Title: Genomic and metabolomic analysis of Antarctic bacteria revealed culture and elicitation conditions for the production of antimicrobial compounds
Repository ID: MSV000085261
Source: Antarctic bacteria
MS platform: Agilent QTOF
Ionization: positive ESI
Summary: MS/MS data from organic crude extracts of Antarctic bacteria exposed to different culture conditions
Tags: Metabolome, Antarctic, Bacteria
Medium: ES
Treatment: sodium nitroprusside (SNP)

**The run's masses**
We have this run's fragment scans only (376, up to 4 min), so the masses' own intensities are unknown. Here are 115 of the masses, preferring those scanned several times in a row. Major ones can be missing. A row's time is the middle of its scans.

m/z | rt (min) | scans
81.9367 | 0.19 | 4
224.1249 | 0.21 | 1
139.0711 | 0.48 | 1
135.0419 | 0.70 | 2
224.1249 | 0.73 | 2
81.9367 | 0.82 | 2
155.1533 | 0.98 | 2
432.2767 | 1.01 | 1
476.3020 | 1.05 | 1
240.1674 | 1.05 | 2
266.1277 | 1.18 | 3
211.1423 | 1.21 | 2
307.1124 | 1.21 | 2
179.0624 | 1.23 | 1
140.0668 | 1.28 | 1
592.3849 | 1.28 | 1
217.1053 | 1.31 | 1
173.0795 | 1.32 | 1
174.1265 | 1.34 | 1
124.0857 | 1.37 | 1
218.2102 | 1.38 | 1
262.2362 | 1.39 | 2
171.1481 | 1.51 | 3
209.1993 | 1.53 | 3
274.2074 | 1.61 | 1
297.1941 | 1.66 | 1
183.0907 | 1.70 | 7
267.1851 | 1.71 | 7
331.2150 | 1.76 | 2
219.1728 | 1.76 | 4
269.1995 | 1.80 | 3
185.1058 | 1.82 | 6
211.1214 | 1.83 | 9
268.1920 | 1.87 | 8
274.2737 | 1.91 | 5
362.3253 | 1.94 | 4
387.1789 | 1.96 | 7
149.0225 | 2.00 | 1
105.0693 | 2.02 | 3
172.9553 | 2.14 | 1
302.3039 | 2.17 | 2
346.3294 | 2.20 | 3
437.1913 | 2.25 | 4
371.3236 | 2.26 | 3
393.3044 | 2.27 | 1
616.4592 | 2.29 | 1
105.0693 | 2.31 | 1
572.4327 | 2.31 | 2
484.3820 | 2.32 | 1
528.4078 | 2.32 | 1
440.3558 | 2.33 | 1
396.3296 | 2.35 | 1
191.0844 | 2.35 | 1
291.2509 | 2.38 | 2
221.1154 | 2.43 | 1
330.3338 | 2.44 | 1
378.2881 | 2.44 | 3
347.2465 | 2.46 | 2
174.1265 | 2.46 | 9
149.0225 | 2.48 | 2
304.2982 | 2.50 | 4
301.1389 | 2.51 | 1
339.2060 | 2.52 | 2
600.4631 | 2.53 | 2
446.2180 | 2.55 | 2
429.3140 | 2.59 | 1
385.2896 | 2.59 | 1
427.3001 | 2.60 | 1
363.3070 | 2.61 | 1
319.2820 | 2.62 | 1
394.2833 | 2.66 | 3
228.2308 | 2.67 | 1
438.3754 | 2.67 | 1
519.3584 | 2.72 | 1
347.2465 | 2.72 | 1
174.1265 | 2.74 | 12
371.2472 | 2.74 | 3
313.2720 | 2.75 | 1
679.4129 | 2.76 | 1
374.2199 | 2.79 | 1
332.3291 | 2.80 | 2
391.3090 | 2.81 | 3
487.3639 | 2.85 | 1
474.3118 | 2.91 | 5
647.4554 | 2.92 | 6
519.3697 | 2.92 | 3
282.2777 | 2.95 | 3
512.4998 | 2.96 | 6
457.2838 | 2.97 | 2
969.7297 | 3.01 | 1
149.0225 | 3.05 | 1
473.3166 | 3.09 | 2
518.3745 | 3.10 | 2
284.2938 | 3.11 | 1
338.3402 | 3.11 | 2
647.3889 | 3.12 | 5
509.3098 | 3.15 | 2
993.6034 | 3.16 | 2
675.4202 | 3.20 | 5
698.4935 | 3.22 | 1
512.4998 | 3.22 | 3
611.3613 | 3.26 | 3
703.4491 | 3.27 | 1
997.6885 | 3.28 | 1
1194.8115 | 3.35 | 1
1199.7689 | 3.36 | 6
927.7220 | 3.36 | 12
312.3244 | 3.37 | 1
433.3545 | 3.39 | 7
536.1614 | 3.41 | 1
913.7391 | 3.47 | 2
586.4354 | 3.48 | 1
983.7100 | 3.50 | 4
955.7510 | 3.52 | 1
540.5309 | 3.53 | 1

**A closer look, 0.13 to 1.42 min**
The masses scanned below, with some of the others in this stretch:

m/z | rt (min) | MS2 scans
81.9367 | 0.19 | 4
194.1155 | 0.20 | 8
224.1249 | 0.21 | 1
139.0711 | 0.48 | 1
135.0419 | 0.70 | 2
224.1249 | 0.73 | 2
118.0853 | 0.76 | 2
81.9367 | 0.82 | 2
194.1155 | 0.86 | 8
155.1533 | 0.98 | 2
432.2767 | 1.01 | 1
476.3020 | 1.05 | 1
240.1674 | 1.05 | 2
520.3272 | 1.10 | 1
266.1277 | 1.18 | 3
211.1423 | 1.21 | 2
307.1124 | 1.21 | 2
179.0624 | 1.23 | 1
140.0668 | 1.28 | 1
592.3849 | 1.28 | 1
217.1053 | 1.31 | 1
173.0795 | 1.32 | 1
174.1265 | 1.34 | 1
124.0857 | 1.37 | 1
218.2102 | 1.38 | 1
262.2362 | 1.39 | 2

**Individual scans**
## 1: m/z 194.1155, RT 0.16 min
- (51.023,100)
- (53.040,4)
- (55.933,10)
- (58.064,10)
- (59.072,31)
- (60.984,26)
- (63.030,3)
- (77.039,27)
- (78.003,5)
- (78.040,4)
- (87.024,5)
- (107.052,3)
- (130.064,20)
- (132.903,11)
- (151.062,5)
C11H16NO2+; most likely C11H15NO2 as [M+H]+. No structure assigned. Estimated probability 0.86.
Peaks: 51.023 = C4H3+ (loss of C7H13NO2); 58.064 = C3H8N+ (loss of C8H8O2); 77.039 = C6H5+ (loss of C5H11NO2); 130.064 = C9H8N+
Candidates for C11H15NO2 [M+H]+, with the chance of each: 3,4-Methylenedioxy-N-methylamphetamine (MDMA), CNC(C)Cc1ccc2c(c1)OCO2: 0.13; 1,3-Benzodioxolylbutanamine, CCC(N)Cc1ccc2c(c1)OCO2: 0.04; other: 0.83

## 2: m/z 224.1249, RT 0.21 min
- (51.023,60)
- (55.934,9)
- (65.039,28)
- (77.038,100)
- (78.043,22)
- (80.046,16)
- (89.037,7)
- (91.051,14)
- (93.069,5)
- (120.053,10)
Best ion formula, uncertain: C12H18NO3+. Estimated probability 0.78.
Peaks: 51.023 = C4H3+ (loss of C8H15NO3); 65.039 = C5H5+ (loss of C7H13NO3); 77.038 = C6H5+ (loss of C6H13NO3); 89.037 = C7H5+ (loss of C5H13NO3); 93.069 = C7H9+ (loss of C5H9NO3)

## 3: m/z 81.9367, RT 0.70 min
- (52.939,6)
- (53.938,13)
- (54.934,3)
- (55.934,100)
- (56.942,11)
Reads as inorganic or metal-containing ion. Estimated probability 0.80.

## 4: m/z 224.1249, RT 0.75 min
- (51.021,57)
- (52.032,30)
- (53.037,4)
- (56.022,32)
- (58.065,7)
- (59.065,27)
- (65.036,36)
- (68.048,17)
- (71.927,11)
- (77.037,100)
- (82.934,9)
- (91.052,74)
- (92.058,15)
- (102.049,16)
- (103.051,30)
Ion formula C12H18NO3+; adduct and structure open. A better scan would help confirm this. Some main peaks are unassigned, so the spectrum may be mixed.

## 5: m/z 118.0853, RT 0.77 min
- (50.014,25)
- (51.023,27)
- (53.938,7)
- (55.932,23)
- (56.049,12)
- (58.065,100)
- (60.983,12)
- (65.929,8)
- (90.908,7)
Best ion formula, uncertain: C5H12NO2+. Estimated probability 0.56.
Peaks: 51.023 = C4H3+; 56.049 = C3H6N+ (loss of C2H6O2); 58.065 = C3H8N+ (loss of C2H4O2)

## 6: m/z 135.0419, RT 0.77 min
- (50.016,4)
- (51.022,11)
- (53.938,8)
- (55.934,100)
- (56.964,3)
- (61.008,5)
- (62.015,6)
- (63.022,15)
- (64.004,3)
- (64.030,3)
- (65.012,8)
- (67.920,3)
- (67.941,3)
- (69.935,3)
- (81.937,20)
Best ion formula, uncertain: C8H7O2+. Some main peaks are unassigned, so the spectrum may be mixed.

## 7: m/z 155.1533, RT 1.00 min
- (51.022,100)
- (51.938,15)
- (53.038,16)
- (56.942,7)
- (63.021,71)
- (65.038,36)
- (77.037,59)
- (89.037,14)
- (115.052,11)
C9H19N2+; most likely C9H18N2 as [M+H]+. No structure assigned. Estimated probability 0.70.
Peaks: 51.022 = C4H3+; 53.038 = C4H5+ (loss of C5H14N2); 63.021 = C5H3+; 65.038 = C5H5+; 77.037 = C6H5+

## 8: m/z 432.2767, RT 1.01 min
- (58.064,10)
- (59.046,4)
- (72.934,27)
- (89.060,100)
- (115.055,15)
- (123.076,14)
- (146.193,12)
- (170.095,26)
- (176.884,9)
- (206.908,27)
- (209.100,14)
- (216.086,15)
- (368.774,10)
By mass alone: 89.060 C4H9O2+, 58.064 C3H8N+. Commonly read as 89.060 (polyethylene glycol unit), though other structures fit. Tentative formulas, best first: C22H42NO5S+, score 0.17. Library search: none.

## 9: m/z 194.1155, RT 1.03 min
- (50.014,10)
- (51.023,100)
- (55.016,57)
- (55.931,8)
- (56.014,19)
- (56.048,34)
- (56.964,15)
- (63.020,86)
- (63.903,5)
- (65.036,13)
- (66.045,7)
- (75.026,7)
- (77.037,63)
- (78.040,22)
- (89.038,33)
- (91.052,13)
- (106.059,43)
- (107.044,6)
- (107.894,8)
C11H16NO2+; most likely C11H15NO2 as [M+H]+. No structure assigned. Estimated probability 0.83.
Peaks: 51.023 = C4H3+ (loss of C7H13NO2); 55.016 = C3H3O+ (loss of C8H13NO); 56.014 = C2H2NO+ (loss of C9H14O); 56.048 = C3H6N+ (loss of C8H10O2); 77.037 = C6H5+ (loss of C5H11NO2); 89.038 = C7H5+ (loss of C4H11NO2)
Candidates for C11H15NO2 [M+H]+, with the chance of each: 3,4-Methylenedioxy-N-methylamphetamine (MDMA), CNC(C)Cc1ccc2c(c1)OCO2: 0.13; other: 0.87

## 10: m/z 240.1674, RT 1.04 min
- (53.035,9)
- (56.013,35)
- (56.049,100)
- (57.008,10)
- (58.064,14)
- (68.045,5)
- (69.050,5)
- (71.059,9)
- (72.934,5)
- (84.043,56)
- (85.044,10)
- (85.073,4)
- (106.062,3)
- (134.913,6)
Best ion formula, uncertain: C12H22N3O2+. A better scan would help confirm this. Estimated probability 0.55.
Peaks: 56.013 = C2H2NO+ (loss of C10H20N2O); 56.049 = C3H6N+ (loss of C9H16N2O2); 58.064 = C3H8N+ (loss of C9H14N2O2); 71.059 = C3H7N2+ (loss of C9H15NO2); 84.043 = C4H6NO+ (loss of C8H16N2O)

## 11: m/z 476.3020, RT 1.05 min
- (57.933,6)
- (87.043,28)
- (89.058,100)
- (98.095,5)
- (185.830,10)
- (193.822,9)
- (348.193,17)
Likely decaethylene glycol, OCCOCCOCCOCCOCCOCCOCCOCCOCCOCCO (C20H42O11, [M+NH4]+). Estimated probability 0.84.
Peaks: 87.043 = C4H7O2+; 89.058 = C4H9O2+ (*CCOCCO)
Candidates for C20H42O11 [M+NH4]+, with the chance of each: decaethylene glycol, OCCOCCOCCOCCOCCOCCOCCOCCOCCOCCO: 0.84; other: 0.16

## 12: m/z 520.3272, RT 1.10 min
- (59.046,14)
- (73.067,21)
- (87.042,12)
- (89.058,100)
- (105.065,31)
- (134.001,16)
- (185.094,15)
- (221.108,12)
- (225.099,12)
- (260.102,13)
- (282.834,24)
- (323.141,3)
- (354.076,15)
Best ion formula, uncertain: C22H50NO12+. A better scan would help confirm this. Some main peaks are unassigned, so the spectrum may be mixed.

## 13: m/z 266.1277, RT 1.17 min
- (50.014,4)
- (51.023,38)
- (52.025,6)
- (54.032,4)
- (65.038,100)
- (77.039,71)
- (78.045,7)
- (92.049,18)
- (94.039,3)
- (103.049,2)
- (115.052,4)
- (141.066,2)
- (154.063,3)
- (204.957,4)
C16H16N3O+; most likely C16H15N3O as [M+H]+. No structure assigned. Estimated probability 0.74.
Peaks: 51.023 = C4H3+; 65.038 = C5H5+; 77.039 = C6H5+ (loss of C10H11N3O); 92.049 = C6H6N+ (loss of C10H10N2O)

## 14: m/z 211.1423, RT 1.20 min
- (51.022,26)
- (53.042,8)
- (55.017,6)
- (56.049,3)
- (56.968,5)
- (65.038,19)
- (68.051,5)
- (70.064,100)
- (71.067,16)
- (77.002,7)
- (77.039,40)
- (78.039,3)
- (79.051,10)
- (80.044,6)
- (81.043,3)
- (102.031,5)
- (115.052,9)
Tentatively Cyclo(proline-leucine), CC(C)CC1NC(=O)C2CCCN2C1=O or a related isomer (C11H18N2O2, [M+H]+). Estimated probability 0.50. Likely class: Carboxylic acids and derivatives.
Peaks: 51.022 = C4H3+ (loss of C7H16N2O2); 55.017 = C3H3O+ (loss of C8H16N2O); 65.038 = C5H5+ (loss of C6H14N2O2); 68.051 = C4H6N+ (loss of C7H13NO2); 70.064 = C4H8N+ (loss of C7H11NO2); 77.039 = C6H5+ (loss of C5H14N2O2); 115.052 = C9H7+

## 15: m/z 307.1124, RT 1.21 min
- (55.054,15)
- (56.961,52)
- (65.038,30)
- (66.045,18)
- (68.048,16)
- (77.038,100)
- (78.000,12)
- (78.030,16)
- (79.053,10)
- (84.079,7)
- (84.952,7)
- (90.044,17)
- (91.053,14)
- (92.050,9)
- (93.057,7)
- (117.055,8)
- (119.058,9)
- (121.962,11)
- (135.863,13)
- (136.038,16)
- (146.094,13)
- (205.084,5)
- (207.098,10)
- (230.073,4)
By mass alone: 84.079 C5H10N+, 55.054 C4H7+. No formula scored well. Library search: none.

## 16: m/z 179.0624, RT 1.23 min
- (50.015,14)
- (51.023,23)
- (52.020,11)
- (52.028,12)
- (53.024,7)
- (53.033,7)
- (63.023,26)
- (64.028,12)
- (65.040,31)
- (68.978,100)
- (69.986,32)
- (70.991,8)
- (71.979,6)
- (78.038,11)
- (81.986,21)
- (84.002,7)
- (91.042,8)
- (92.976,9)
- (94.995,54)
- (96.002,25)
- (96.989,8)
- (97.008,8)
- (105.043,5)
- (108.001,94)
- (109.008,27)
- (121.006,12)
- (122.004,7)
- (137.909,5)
[M+H]+ of C9H10N2S; best candidate, uncertain: N,N-dimethyl-1,3-benzothiazol-2-amine, CN(C)c1nc2ccccc2s1. Estimated probability 0.60.
Peaks: 51.023 = C4H3+ (loss of C5H8N2S); 63.023 = C5H3+ (loss of C4H8N2S); 65.040 = C5H5+ (loss of C4H6N2S); 68.978 = C3HS+ (loss of C6H10N2); 94.995 = C5H3S+ (loss of C4H8N2); 105.043 = C6H5N2+ (loss of C3H6S); 122.004 = C6H4NS+ (loss of C3H7N)
Candidates for C9H10N2S [M+H]+, with the chance of each: N,N-dimethyl-1,3-benzothiazol-2-amine, CN(C)c1nc2ccccc2s1: 0.60; other: 0.40

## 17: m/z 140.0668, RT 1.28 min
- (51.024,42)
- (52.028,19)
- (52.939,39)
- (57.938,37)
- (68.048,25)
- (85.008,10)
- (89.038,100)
Best ion formula, uncertain: C5H11NNaO2+. Another ion of the same compound would help confirm this.

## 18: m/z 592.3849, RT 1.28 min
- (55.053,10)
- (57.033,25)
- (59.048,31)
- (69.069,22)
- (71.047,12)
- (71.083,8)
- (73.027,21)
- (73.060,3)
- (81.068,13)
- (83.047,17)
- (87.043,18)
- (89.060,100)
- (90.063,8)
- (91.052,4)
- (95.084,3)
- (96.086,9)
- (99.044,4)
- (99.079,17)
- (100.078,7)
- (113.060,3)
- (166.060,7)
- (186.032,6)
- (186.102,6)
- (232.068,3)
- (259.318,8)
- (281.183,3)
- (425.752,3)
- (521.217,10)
Best ion formula, uncertain: C26H58NO13+. Estimated probability 0.51.
Peaks: 55.053 = C4H7+; 57.033 = C3H5O+; 59.048 = C3H7O+; 69.069 = C5H9+; 73.027 = C3H5O2+; 83.047 = C5H7O+; 87.043 = C4H7O2+; 89.060 = C4H9O2+; 91.052 = C7H7+; 99.079 = C6H11O+
Candidates for C26H54O13 [M+NH4]+, with the chance of each: CCC(CO)(COCCOCCOCCOCCOCCO)COCCOCCOCCOCCOCCO (in silico): 0.11; other: 0.89

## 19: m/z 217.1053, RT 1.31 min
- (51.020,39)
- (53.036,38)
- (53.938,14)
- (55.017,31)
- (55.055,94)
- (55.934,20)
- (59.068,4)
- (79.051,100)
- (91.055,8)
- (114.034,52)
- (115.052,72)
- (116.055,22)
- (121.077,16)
By mass alone: 55.055 C4H7+, 55.017 C3H3O+. No formula scored well. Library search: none.

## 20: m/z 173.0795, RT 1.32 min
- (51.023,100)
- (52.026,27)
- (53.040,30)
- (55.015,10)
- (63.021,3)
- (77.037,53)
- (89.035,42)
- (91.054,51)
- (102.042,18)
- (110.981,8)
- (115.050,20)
C8H13O4+; most likely C8H12O4 as [M+H]+. No structure assigned. Estimated probability 0.79.
Peaks: 51.023 = C4H3+ (loss of C4H10O4); 53.040 = C4H5+ (loss of C4H8O4); 77.037 = C6H5+; 91.054 = C7H7+
Candidates for C8H12O4 [M+H]+, with the chance of each: 1,4-Cyclohexanedicarboxylic acid, O=C(O)C1CCC(C(=O)O)CC1: 0.21; 4,7-dihydroxy-3a,4,5,6,7,7a-hexahydro-3H-2-benzofuran-1-one, O=C1OCC2C(O)CCC(O)C12: 0.05; O=C1CC2C(CC(O)C2CO)O1: 0.05; O=C1CC2C(O)CC(O)C2CO1: 0.04; other: 0.65

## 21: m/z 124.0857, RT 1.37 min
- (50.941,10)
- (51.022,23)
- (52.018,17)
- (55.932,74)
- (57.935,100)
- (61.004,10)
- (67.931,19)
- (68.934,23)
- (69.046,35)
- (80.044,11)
Reads as inorganic or metal-containing ion. A better scan would help confirm this. Estimated probability 0.73.

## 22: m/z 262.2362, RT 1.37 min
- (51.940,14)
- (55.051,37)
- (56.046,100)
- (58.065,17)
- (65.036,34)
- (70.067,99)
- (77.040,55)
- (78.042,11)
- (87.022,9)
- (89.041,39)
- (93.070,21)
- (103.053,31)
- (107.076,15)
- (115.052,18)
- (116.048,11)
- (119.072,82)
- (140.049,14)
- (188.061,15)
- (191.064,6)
Best ion formula, uncertain: C14H32NO3+. A better scan would help confirm this.

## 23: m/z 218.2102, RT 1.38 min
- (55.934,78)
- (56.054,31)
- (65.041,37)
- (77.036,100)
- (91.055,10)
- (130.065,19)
Best ion formula, uncertain: C12H28NO2+. A better scan would help confirm this. Some main peaks are unassigned, so the spectrum may be mixed.

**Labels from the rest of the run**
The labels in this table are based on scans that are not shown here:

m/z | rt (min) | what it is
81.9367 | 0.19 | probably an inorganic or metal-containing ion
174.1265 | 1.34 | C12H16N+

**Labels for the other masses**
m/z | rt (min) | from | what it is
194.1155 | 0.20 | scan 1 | probably C11H15NO2 [M+H]+
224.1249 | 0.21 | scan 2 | tentatively C12H18NO3+
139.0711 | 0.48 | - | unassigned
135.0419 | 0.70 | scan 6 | tentatively C8H7O2+ (the spectrum may be mixed)
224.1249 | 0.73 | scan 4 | probably C12H18NO3+ (the spectrum may be mixed)
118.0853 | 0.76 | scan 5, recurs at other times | tentatively C5H12NO2+ (perhaps background, or a peak's tail)
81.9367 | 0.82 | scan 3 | probably an inorganic or metal-containing ion
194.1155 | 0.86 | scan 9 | probably C11H15NO2 [M+H]+
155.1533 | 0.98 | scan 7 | probably C9H18N2 [M+H]+
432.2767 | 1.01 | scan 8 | unassigned
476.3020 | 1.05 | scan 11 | likely decaethylene glycol, C20H42O11 [M+NH4]+, usually a lab contaminant
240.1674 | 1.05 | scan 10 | tentatively C12H22N3O2+
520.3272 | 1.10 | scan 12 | tentatively C22H50NO12+ (the spectrum may be mixed)
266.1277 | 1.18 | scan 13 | probably C16H15N3O [M+H]+
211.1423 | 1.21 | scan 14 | tentatively Cyclo(proline-leucine) or an isomer, C11H18N2O2 [M+H]+
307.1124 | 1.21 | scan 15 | unassigned
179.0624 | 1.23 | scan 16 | tentatively N,N-dimethyl-1,3-benzothiazol-2-amine, C9H10N2S [M+H]+, usually a lab contaminant
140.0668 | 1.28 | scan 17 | tentatively C5H11NNaO2+
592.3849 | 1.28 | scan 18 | tentatively C26H58NO13+
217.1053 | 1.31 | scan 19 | unassigned
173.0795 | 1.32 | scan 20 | probably C8H12O4 [M+H]+
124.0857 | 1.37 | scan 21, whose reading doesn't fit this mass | unassigned
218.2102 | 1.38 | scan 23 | tentatively C12H28NO2+ (the spectrum may be mixed)
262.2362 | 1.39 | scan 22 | tentatively C14H32NO3+